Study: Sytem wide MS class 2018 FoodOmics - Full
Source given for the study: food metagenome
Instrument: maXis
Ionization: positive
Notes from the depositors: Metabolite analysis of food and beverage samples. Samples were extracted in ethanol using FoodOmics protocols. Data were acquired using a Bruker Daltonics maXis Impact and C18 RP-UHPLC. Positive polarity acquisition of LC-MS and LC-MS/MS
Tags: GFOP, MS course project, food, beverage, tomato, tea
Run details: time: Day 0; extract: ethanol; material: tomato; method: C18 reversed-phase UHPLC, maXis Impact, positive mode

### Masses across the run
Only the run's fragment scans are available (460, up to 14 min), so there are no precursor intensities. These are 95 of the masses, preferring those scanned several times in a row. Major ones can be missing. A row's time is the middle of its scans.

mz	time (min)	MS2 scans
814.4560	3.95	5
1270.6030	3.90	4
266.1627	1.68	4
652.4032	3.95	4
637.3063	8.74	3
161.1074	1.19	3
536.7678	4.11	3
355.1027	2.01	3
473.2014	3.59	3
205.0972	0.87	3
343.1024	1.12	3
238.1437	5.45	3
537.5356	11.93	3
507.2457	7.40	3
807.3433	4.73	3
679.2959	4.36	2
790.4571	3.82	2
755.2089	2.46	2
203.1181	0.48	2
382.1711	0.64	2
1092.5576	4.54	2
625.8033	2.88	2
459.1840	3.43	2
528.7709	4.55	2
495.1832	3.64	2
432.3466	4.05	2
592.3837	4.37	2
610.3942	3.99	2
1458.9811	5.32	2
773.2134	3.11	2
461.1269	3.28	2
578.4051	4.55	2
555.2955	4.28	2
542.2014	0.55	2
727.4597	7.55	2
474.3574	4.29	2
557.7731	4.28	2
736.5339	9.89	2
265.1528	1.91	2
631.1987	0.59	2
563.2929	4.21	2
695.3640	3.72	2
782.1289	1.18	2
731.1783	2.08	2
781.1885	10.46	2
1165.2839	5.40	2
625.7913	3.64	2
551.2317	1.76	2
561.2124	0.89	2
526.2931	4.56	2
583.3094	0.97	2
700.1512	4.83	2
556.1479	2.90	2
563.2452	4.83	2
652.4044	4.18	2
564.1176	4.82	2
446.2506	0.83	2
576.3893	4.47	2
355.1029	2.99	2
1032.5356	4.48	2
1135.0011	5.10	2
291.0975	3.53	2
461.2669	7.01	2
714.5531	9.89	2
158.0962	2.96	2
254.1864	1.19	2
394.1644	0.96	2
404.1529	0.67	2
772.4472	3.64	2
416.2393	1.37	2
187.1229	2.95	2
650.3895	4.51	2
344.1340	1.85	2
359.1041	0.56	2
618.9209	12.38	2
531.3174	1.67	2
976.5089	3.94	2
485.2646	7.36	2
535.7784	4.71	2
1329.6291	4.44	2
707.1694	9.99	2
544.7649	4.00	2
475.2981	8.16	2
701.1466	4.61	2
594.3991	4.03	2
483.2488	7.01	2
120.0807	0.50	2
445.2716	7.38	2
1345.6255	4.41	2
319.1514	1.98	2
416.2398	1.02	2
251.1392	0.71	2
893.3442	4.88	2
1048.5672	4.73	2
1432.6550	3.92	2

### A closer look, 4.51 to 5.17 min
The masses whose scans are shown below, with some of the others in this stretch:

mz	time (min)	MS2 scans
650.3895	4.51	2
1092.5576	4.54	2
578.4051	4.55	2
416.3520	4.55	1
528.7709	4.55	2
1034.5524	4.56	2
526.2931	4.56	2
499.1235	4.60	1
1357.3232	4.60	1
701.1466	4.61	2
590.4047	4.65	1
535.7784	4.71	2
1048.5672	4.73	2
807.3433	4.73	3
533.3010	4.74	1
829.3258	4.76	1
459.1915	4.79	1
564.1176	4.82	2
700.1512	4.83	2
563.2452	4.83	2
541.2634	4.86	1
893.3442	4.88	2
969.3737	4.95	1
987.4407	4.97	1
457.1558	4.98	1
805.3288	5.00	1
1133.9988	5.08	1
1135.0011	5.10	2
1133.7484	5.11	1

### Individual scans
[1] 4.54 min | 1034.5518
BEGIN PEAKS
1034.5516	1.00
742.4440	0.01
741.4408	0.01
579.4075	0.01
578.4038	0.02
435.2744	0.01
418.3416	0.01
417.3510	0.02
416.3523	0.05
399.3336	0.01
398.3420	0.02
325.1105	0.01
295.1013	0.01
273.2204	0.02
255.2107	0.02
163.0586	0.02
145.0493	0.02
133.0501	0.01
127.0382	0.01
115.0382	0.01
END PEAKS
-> Tentative: Tomatine (C50H83NO21, [M+H]+), CC1CCC2(NC1)OC1CC3C4CCC5CC(OC6OC(CO)C(OC7OC(CO)C(O)C(OC8OCC(O)C(O)C8O)C7OC7OC(CO)C(O)C(O)C7O)C(O)C6O)CCC5(C)C4CCC3(C)C1C2C, or a close isomer.
Peaks: 1034.5516: C50H84NO21+ precursor; 435.2744: C25H39O6+; 416.3523: C27H46NO2+; 398.3420: C27H44NO+; 325.1105: C22H15NO2+•; 273.2204: C19H29O+; 255.2107: C19H27+; 145.0493: C6H9O4+; 133.0501: C5H9O4+; 127.0382: C6H7O3+; 115.0382: C5H7O3+

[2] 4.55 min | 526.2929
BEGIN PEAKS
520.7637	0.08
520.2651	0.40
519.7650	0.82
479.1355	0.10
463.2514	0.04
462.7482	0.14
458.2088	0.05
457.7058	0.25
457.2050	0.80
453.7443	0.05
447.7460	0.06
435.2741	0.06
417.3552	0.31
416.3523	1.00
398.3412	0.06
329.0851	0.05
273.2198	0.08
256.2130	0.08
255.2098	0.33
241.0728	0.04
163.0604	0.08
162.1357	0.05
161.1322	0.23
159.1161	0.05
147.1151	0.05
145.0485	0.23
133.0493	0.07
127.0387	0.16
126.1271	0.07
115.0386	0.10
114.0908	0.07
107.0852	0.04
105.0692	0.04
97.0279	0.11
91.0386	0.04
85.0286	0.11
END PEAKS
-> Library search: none. No formula scored well. Low-mass fragments fit 161.1322 C12H17+, 159.1161 C12H15+, 127.0387 C6H7O3+, 126.1271 C8H16N+, 115.0386 C5H7O3+, 85.0286 C4H5O2+.

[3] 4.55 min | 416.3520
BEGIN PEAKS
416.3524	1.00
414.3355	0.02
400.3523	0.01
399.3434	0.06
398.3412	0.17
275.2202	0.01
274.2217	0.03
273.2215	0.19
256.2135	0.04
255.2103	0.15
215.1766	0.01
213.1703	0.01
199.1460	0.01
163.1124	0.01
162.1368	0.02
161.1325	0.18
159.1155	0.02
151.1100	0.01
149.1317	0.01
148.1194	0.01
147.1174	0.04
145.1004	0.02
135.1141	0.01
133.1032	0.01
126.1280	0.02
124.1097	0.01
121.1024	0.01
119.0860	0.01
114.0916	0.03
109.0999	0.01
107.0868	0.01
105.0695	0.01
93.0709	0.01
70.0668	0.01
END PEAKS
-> Level 2: Tomatidine | C27H45NO2 | [M+H]+ | CC1CCC2(NC1)OC1CC3C4CCC5CC(O)CCC5(C)C4CCC3(C)C1C2C.
Peaks: 416.3524: C27H46NO2+ precursor; 398.3412: C27H44NO+; 273.2215: C19H29O+; 255.2103: C19H27+; 161.1325: C12H17+; 147.1174: C11H15+; 145.1004: C11H13+; 126.1280: C8H16N+; 114.0916: C6H12NO+

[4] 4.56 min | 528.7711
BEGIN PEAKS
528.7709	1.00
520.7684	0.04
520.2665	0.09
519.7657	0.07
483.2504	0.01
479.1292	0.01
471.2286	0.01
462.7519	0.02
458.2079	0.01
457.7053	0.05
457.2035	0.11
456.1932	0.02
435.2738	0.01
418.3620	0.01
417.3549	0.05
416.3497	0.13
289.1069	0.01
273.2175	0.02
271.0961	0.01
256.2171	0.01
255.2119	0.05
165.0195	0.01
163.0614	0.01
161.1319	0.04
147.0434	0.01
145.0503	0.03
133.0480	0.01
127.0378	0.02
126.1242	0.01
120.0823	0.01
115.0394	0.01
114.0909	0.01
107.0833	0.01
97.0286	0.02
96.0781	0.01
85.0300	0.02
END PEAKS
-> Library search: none. No formula scored well. Low-mass fragments fit 161.1319 C12H17+, 115.0394 C5H7O3+, 97.0286 C5H5O2+.

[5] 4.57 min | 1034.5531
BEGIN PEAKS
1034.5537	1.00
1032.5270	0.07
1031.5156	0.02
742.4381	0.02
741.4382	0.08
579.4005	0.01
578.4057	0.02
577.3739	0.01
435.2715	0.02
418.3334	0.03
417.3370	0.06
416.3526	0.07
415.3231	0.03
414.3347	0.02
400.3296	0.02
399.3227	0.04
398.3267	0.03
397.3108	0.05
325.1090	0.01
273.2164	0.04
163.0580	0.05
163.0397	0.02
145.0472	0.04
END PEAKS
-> Tomatine, CC1CCC2(NC1)OC1CC3C4CCC5CC(OC6OC(CO)C(OC7OC(CO)C(O)C(OC8OCC(O)C(O)C8O)C7OC7OC(CO)C(O)C(O)C7O)C(O)C6O)CCC5(C)C4CCC3(C)C1C2C or a close isomer (C50H83NO21, [M+H]+). Class: Steroids and steroid derivatives. This scan alone may not settle the call.
Chance of each structure for C50H83NO21 [M+H]+: 0.30 Tomatine, CC1CCC2(NC1)OC1CC3C4CCC5CC(OC6OC(CO)C(OC7OC(CO)C(O)C(OC8OCC(O)C(O)C8O)C7OC7OC(CO)C(O)C(O)C7O)C(O)C6O)CCC5(C)C4CCC3(C)C1C2C; 0.04 CC1CCC2(NC1)OC1CC3C4CCC5CC(OC6OC(CO)C(OC7OC(CO)C(OC8OCC(O)C(O)C8O)C(O)C7OC7OC(CO)C(O)C(O)C7O)C(O)C6O)CCC5(C)C4CCC3(C)C1C2C; 0.04 CC1CCC2(NC1)OC1CC3C4CCC5CC(C6(OC7OC(CO)C(O)C(O)C7O)OC(CO)C(O)C(OC7OC(CO)C(O)C(O)C7O)C6OC6OCC(O)C(O)C6O)CCC5(C)C4CCC3(C)C1C2C; 0.03 CC1CCC2(NC1)OC1CC3C4CCC5CC(OC6OC(CO)C(OC7OC(CO)C(O)C(OC8OCC(O)C(O)C8O)C7O)C(O)C6OC6OC(CO)C(O)C(O)C6O)CCC5(C)C4CCC3(C)C1C2C; 0.59 none of these
Peaks: 1034.5537: C50H84NO21+ precursor; 742.4381: C38H64NO13+; 741.4382: C39H65O13+; 579.4005: C37H55O5+; 578.4057: C33H56NO7+; 577.3739: C33H53O8+; 435.2715: C25H39O6+; 417.3370: C27H45O3+; 416.3526: C27H46NO2+; 415.3231: C30H41N+•; 414.3347: C27H44NO2+; 398.3267: C23H44NO4+; 397.3108: C27H41O2+; 325.1090: C22H15NO2+•

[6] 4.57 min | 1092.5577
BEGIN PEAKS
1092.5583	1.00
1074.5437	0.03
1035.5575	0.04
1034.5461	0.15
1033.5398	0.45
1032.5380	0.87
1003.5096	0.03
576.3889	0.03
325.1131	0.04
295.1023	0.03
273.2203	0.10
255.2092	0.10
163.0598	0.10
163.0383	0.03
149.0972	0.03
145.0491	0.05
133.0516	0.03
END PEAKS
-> Best ion formula, uncertain: C52H86NO23+.
Chance of each structure for C52H85NO23 [M+H]+: 0.40 CC(=O)OC1CC(C)CNC12OC1CC3C4CCC5CC(OC6OC(CO)C(OC7OC(CO)C(O)C(OC8OCC(O)C(O)C8O)C7OC7OC(CO)C(O)C(O)C7O)C(O)C6O)CCC5(C)C4CCC3(C)C1C2C; 0.60 none of these
Peaks: 1092.5583: C52H86NO23+ precursor; 1033.5398: C50H83NO21+•; 1032.5380: C50H82NO21+; 325.1131: C12H21O10+; 273.2203: C19H29O+; 255.2092: C19H27+; 163.0598: C6H11O5+; 145.0491: C6H9O4+

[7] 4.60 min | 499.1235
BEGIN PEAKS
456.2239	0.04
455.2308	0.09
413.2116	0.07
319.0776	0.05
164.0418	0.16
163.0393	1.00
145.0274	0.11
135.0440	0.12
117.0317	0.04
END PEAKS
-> C25H24O12, seen as [M+H-H2O]+. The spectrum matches Isochlorogenic acid A, O=C(C=Cc1ccc(O)c(O)c1)OC1CC(O)(C(=O)O)CC(OC(=O)C=Cc2ccc(O)c(O)c2)C1O (MSI level 2). Alternative with the same formula: Cynarin (O=C(C=Cc1ccc(O)c(O)c1)OC1CC(OC(=O)C=Cc2ccc(O)c(O)c2)(C(=O)O)CC(O)C1O).
Peaks: 163.0393: C9H7O3+; 145.0274: C9H5O2+; 135.0440: C8H7O2+

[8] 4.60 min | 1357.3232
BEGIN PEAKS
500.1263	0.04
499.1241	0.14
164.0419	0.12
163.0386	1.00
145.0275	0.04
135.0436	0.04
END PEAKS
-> Composition C68H61O30+; not identified further.
Peaks: 499.1241: C25H23O11+; 163.0386: C9H7O3+; 135.0436: C8H7O2+

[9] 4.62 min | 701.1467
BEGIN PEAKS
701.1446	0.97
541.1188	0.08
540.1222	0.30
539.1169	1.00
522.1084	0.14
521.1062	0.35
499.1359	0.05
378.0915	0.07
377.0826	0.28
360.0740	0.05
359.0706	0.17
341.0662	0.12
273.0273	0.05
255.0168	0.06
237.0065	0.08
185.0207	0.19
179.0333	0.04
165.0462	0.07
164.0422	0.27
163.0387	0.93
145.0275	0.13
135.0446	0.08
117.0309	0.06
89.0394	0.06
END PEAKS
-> [M+Na]+ of C34H30O15; best candidate, uncertain: 3,4,5-tricaffeoylquinic acid, O=C(C=Cc1ccc(O)c(O)c1)OC1CC(O)(C(=O)O)CC(OC(=O)C=Cc2ccc(O)c(O)c2)C1OC(=O)C=Cc1ccc(O)c(O)c1.
Chance of each structure for C34H30O15 [M+Na]+: 0.52 3,4,5-tricaffeoylquinic acid, O=C(C=Cc1ccc(O)c(O)c1)OC1CC(O)(C(=O)O)CC(OC(=O)C=Cc2ccc(O)c(O)c2)C1OC(=O)C=Cc1ccc(O)c(O)c1; 0.11 1,3,5-Tricaffeoylquinic acid, O=C(C=Cc1ccc(O)c(O)c1)OC1CC(OC(=O)C=Cc2ccc(O)c(O)c2)(C(=O)O)CC(OC(=O)C=Cc2ccc(O)c(O)c2)C1O; 0.05 O=C(C=Cc1ccc(O)c(O)c1)OC1CC(OC(=O)C=Cc2ccc(O)c(O)c2)(C(=O)O)CC(O)C1OC(=O)C=Cc1ccc(O)c(O)c1; 0.05 O=C(C=Cc1ccc(O)c(O)c1)OC1CCC(O)(C(=O)O)C(OC(=O)C=Cc2ccc(O)c(O)c2)C1OC(=O)C=Cc1ccc(O)c(O)c1; 0.27 none of these
Peaks: 701.1446: C34H30NaO15+ precursor; 377.0826: C16H18NaO9+; 341.0662: C18H13O7+; 185.0207: C9H6NaO3+; 179.0333: C9H7O4+; 163.0387: C9H7O3+; 145.0275: C9H5O2+; 135.0446: C8H7O2+; 117.0309: C6H6NaO+; 89.0394: C7H5+

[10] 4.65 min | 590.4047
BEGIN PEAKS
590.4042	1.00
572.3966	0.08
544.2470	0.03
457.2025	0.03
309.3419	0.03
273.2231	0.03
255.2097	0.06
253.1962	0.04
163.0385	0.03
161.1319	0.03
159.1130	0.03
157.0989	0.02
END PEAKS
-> Best ion formula, uncertain: C34H56NO7+.

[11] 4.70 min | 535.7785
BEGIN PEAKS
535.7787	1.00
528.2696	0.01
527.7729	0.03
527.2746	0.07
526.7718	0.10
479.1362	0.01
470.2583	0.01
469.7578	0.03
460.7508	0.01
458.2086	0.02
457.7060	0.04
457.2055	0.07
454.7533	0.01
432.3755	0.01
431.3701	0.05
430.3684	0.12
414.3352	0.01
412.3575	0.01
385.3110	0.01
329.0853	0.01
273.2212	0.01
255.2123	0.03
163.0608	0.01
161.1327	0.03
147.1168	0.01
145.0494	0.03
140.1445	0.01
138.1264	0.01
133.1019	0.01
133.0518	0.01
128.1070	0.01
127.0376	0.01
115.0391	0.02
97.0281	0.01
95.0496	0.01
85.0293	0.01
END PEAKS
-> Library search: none. No formula scored well. Low-mass fragments fit 161.1327 C12H17+, 128.1070 C7H14NO+, 115.0391 C5H7O3+, 95.0496 C6H7O+.

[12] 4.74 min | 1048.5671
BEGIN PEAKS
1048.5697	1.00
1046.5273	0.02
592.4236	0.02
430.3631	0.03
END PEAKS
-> Tentatively Chonglou Saponin VII, CC1CCC2(OC1)OC1CC3C4CC=C5CC(OC6OC(CO)C(OC7OC(C)C(OC8OC(C)C(O)C(O)C8O)C(O)C7O)C(O)C6OC6OC(C)C(O)C(O)C6O)CCC5(C)C4CCC3(C)C1(O)C2C or a related isomer (C51H82O21, [M+NH4]+).

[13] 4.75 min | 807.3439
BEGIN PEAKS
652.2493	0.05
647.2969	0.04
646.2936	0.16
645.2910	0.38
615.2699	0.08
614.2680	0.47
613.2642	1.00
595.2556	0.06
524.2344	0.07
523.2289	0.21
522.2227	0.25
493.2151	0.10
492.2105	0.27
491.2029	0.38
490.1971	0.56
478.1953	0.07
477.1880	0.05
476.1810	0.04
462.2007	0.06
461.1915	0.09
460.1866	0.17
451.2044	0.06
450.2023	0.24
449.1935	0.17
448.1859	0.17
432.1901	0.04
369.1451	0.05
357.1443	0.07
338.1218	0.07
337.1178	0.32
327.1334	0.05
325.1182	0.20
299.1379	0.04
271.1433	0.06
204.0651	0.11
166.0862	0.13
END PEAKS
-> Tentatively C=CC1=C(C)C(Cc2[nH]c(C3c4[nH]c(Cc5[nH]c(C=O)c(C)c5CCOC5OC(CO)C(O)C(O)C5O)c(C)c4C(=O)C3C(=O)OC)c(CCC(=O)O)c2C)NC1=O or a related isomer (C41H50N4O13, [M+H]+).
Peaks: 652.2493: C33H38N3O11+; 645.2910: C35H41N4O8+; 523.2289: C25H35N2O10+; 522.2227: C28H32N3O7+; 492.2105: C27H30N3O6+; 491.2029: C24H31N2O9+; 490.1971: C27H28N3O6+; 478.1953: C26H28N3O6+; 476.1810: C26H26N3O6+; 462.2007: C26H28N3O5+; 461.1915: C23H29N2O8+; 460.1866: C26H26N3O5+; 450.2023: C25H28N3O5+; 448.1859: C25H26N3O5+; 432.1901: C25H26N3O4+; 369.1451: C20H21N2O5+; 357.1443: C19H21N2O5+; 327.1334: C18H19N2O4+; 325.1182: C18H17N2O4+; 299.1379: C17H19N2O3+; 271.1433: C16H19N2O2+; 204.0651: C11H10NO3+; 166.0862: C9H12NO2+

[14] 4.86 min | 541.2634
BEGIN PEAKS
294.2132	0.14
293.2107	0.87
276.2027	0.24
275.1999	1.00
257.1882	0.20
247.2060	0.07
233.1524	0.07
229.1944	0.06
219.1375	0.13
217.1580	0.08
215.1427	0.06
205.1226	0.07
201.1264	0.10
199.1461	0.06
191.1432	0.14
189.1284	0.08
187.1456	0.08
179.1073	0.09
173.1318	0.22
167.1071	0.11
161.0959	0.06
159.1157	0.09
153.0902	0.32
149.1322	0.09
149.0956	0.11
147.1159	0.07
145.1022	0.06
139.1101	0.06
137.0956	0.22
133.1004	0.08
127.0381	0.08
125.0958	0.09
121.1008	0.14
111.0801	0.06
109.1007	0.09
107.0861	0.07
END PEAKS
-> Composition C27H41O11+; not identified further.
Peaks: 293.2107: C18H29O3+; 275.1999: C18H27O2+; 257.1882: C18H25O+; 247.2060: C17H27O+; 233.1524: C15H21O2+; 229.1944: C17H25+; 219.1375: C14H19O2+; 217.1580: C15H21O+; 215.1427: C15H19O+; 205.1226: C13H17O2+; 201.1264: C14H17O+; 191.1432: C13H19O+; 173.1318: C13H17+; 167.1071: C10H15O2+; 161.0959: C11H13O+; 159.1157: C12H15+; 153.0902: C9H13O2+; 149.1322: C11H17+; 149.0956: C10H13O+; 147.1159: C11H15+; 137.0956: C9H13O+; 133.1004: C10H13+; 127.0381: C6H7O3+; 125.0958: C8H13O+; 121.1008: C9H13+; 111.0801: C7H11O+; 109.1007: C8H13+; 107.0861: C8H11+

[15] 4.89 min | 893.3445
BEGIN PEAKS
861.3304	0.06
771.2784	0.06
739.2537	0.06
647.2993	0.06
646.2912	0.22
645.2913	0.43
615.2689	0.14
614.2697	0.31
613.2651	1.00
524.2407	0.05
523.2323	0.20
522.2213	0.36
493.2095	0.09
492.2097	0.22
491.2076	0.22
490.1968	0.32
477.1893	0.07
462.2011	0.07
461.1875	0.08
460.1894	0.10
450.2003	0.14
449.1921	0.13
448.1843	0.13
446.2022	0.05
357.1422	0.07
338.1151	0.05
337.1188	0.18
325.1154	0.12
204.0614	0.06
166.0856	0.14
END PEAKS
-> Likely formula C44H52N4O16 ([M+H]+, ion C44H53N4O16+).
Chance of each structure for C44H52N4O16 [M+H]+: 0.15 C=CC1=C(C)C(Cc2[nH]c(C3c4[nH]c(Cc5[nH]c(C=O)c(C)c5CCOC5OC(COC(=O)CC(=O)O)C(O)C(O)C5O)c(C)c4C(=O)C3C(=O)OC)c(CCC(=O)O)c2C)NC1=O (in silico); 0.85 none of these
Peaks: 646.2912: C39H40N3O6+; 522.2213: C28H32N3O7+; 490.1968: C27H28N3O6+; 462.2011: C26H28N3O5+; 450.2003: C25H28N3O5+; 449.1921: C22H29N2O8+; 448.1843: C25H26N3O5+; 446.2022: C20H32NO10+; 357.1422: C19H21N2O5+; 325.1154: C15H19NO7+•; 204.0614: C6H10N3O5+; 166.0856: C9H12NO2+

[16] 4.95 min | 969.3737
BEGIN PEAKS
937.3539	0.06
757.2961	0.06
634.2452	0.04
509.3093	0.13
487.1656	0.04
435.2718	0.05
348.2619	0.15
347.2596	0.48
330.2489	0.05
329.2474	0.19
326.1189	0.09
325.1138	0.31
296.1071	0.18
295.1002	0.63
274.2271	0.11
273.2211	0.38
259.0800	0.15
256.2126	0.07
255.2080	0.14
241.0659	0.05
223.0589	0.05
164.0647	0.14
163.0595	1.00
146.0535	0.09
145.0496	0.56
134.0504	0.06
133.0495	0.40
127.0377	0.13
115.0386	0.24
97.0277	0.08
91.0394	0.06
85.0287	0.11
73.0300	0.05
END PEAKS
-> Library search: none. No formula scored well. Low-mass fragments fit 115.0386 C5H7O3+, 91.0394 C3H7O3+, 85.0287 C4H5O2+.

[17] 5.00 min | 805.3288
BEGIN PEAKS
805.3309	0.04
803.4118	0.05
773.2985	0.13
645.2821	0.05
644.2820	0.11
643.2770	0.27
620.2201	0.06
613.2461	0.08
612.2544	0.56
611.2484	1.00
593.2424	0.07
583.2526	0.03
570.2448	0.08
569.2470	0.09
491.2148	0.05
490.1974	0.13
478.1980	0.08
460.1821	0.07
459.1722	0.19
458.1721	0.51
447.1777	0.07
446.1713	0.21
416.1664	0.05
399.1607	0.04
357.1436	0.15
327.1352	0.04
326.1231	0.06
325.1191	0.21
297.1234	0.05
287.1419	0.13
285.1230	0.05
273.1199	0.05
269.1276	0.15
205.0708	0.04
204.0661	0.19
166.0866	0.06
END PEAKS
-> Level 3: C41H48N4O13 | [M+H]+ | Ep-PxB-5 or isomer | C=CC1=C(C)C(=Cc2[nH]c(C3c4[nH]c(Cc5[nH]c(C=O)c(C)c5CCOC5OC(CO)C(O)C(O)C5O)c(C)c4C(=O)C3C(=O)OC)c(CCC(=O)O)c2C)NC1=O.
Peaks: 805.3309: C41H49N4O13+ precursor; 773.2985: C40H45N4O12+; 490.1974: C27H28N3O6+; 446.1713: C25H24N3O5+; 416.1664: C17H26N3O9+; 357.1436: C19H21N2O5+; 325.1191: C18H17N2O4+; 297.1234: C17H17N2O3+; 287.1419: C21H19O+; 269.1276: C16H17N2O2+; 204.0661: C11H10NO3+; 166.0866: C9H12NO2+

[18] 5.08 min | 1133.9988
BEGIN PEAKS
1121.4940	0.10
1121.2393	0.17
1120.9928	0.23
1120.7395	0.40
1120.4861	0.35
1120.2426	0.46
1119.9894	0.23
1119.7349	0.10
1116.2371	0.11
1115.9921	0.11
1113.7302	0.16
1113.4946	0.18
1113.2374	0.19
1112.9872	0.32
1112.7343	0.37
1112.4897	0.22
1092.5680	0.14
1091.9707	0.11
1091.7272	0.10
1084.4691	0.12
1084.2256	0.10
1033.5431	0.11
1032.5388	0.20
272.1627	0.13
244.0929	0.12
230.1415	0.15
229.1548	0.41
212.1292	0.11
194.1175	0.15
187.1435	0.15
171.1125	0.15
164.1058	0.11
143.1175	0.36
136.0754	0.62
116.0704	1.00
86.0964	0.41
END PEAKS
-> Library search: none. No formula scored well. Low-mass fragments fit 171.1125 C8H15N2O2+, 136.0754 C8H10NO+, 116.0704 C5H10NO2+, 86.0964 C5H12N+. Often a marker: 136.0754 (tyrosine immonium), 86.0964 (leucine or isoleucine immonium); isomers are possible.

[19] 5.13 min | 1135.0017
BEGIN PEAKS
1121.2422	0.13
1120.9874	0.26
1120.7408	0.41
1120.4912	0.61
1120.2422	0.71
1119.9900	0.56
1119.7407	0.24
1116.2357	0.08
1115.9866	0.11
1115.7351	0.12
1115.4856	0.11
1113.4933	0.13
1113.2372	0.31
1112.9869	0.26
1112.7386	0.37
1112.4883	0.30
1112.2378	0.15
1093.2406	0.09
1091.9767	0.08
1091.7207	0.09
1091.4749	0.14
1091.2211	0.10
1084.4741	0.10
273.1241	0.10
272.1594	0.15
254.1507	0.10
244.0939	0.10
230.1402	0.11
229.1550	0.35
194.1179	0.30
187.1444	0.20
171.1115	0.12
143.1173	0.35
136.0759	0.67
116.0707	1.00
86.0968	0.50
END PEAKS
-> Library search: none. No formula scored well. Low-mass fragments fit 136.0759 C8H10NO+, 116.0707 C5H10NO2+, 86.0968 C5H12N+. Often a marker: 136.0759 (tyrosine immonium), 86.0968 (leucine or isoleucine immonium); isomers are possible.

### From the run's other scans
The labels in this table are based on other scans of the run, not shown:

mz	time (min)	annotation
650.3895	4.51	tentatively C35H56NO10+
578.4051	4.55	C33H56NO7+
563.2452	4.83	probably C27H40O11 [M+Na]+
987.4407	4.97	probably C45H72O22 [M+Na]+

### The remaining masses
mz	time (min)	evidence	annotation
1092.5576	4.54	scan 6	tentatively C52H86NO23+
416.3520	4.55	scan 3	putatively Tomatidine, C27H45NO2 [M+H]+
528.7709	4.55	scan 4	unassigned
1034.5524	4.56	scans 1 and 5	likely Tomatine or an isomer, C50H83NO21 [M+H]+
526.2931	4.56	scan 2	unassigned
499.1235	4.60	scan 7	putatively Isochlorogenic acid A or an isomer, C25H24O12 [M+H-H2O]+
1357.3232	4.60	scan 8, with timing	probably [2M+H]+ of the molecule that gives 701.1466 (tentatively 3,4,5-tricaffeoylquinic acid)
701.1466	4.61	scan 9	tentatively 3,4,5-tricaffeoylquinic acid, C34H30O15 [M+Na]+
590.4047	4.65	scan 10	tentatively C34H56NO7+
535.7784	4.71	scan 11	unassigned
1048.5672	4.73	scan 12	tentatively Chonglou Saponin VII or an isomer, C51H82O21 [M+NH4]+
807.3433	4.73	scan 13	tentatively C=CC1=C(C)C(Cc2[nH]c(C3c4[nH]c(Cc5[nH]c(C=O)c(C)c5CCOC5OC(CO)C(O)C(O)C5O)c(C)c4C(=O)C3C(=O)OC)c(CCC(=O)O)c2C)NC1=O or an isomer, C41H50N4O13 [M+H]+
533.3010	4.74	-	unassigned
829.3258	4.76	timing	probably [M+Na]+ of the molecule that gives 807.3433 (C41H50N4O13)
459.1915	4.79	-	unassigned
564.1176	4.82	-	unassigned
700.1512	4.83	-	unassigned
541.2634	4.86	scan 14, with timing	probably [M+H]+ of the molecule that gives 563.2452 (C27H40O11)
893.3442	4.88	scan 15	probably C44H52N4O16 [M+H]+
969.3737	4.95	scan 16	unassigned
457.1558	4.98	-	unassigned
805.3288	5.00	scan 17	tentatively Ep-PxB-5 or an isomer, C41H48N4O13 [M+H]+
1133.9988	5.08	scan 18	unassigned
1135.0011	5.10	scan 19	unassigned
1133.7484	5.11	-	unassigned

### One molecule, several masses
- At 4.61 min, 2 masses probably come from one molecule, tentatively 3,4,5-tricaffeoylquinic acid (C34H30O15): 701.1466 [M+Na]+ and 1357.3232 [2M+H]+.
- At 4.73 min, 2 masses probably come from one molecule, tentatively C=CC1=C(C)C(Cc2[nH]c(C3c4[nH]c(Cc5[nH]c(C=O)c(C)c5CCOC5OC(CO)C(O)C(O)C5O)c(C)c4C(=O)C3C(=O)OC)c(CCC(=O)O)c2C)NC1=O or an isomer (C41H50N4O13): 807.3433 [M+H]+ and 829.3258 [M+Na]+.
- At 4.83 min, 2 masses probably come from one molecule, C27H40O11: 563.2452 [M+Na]+ and 541.2634 [M+H]+.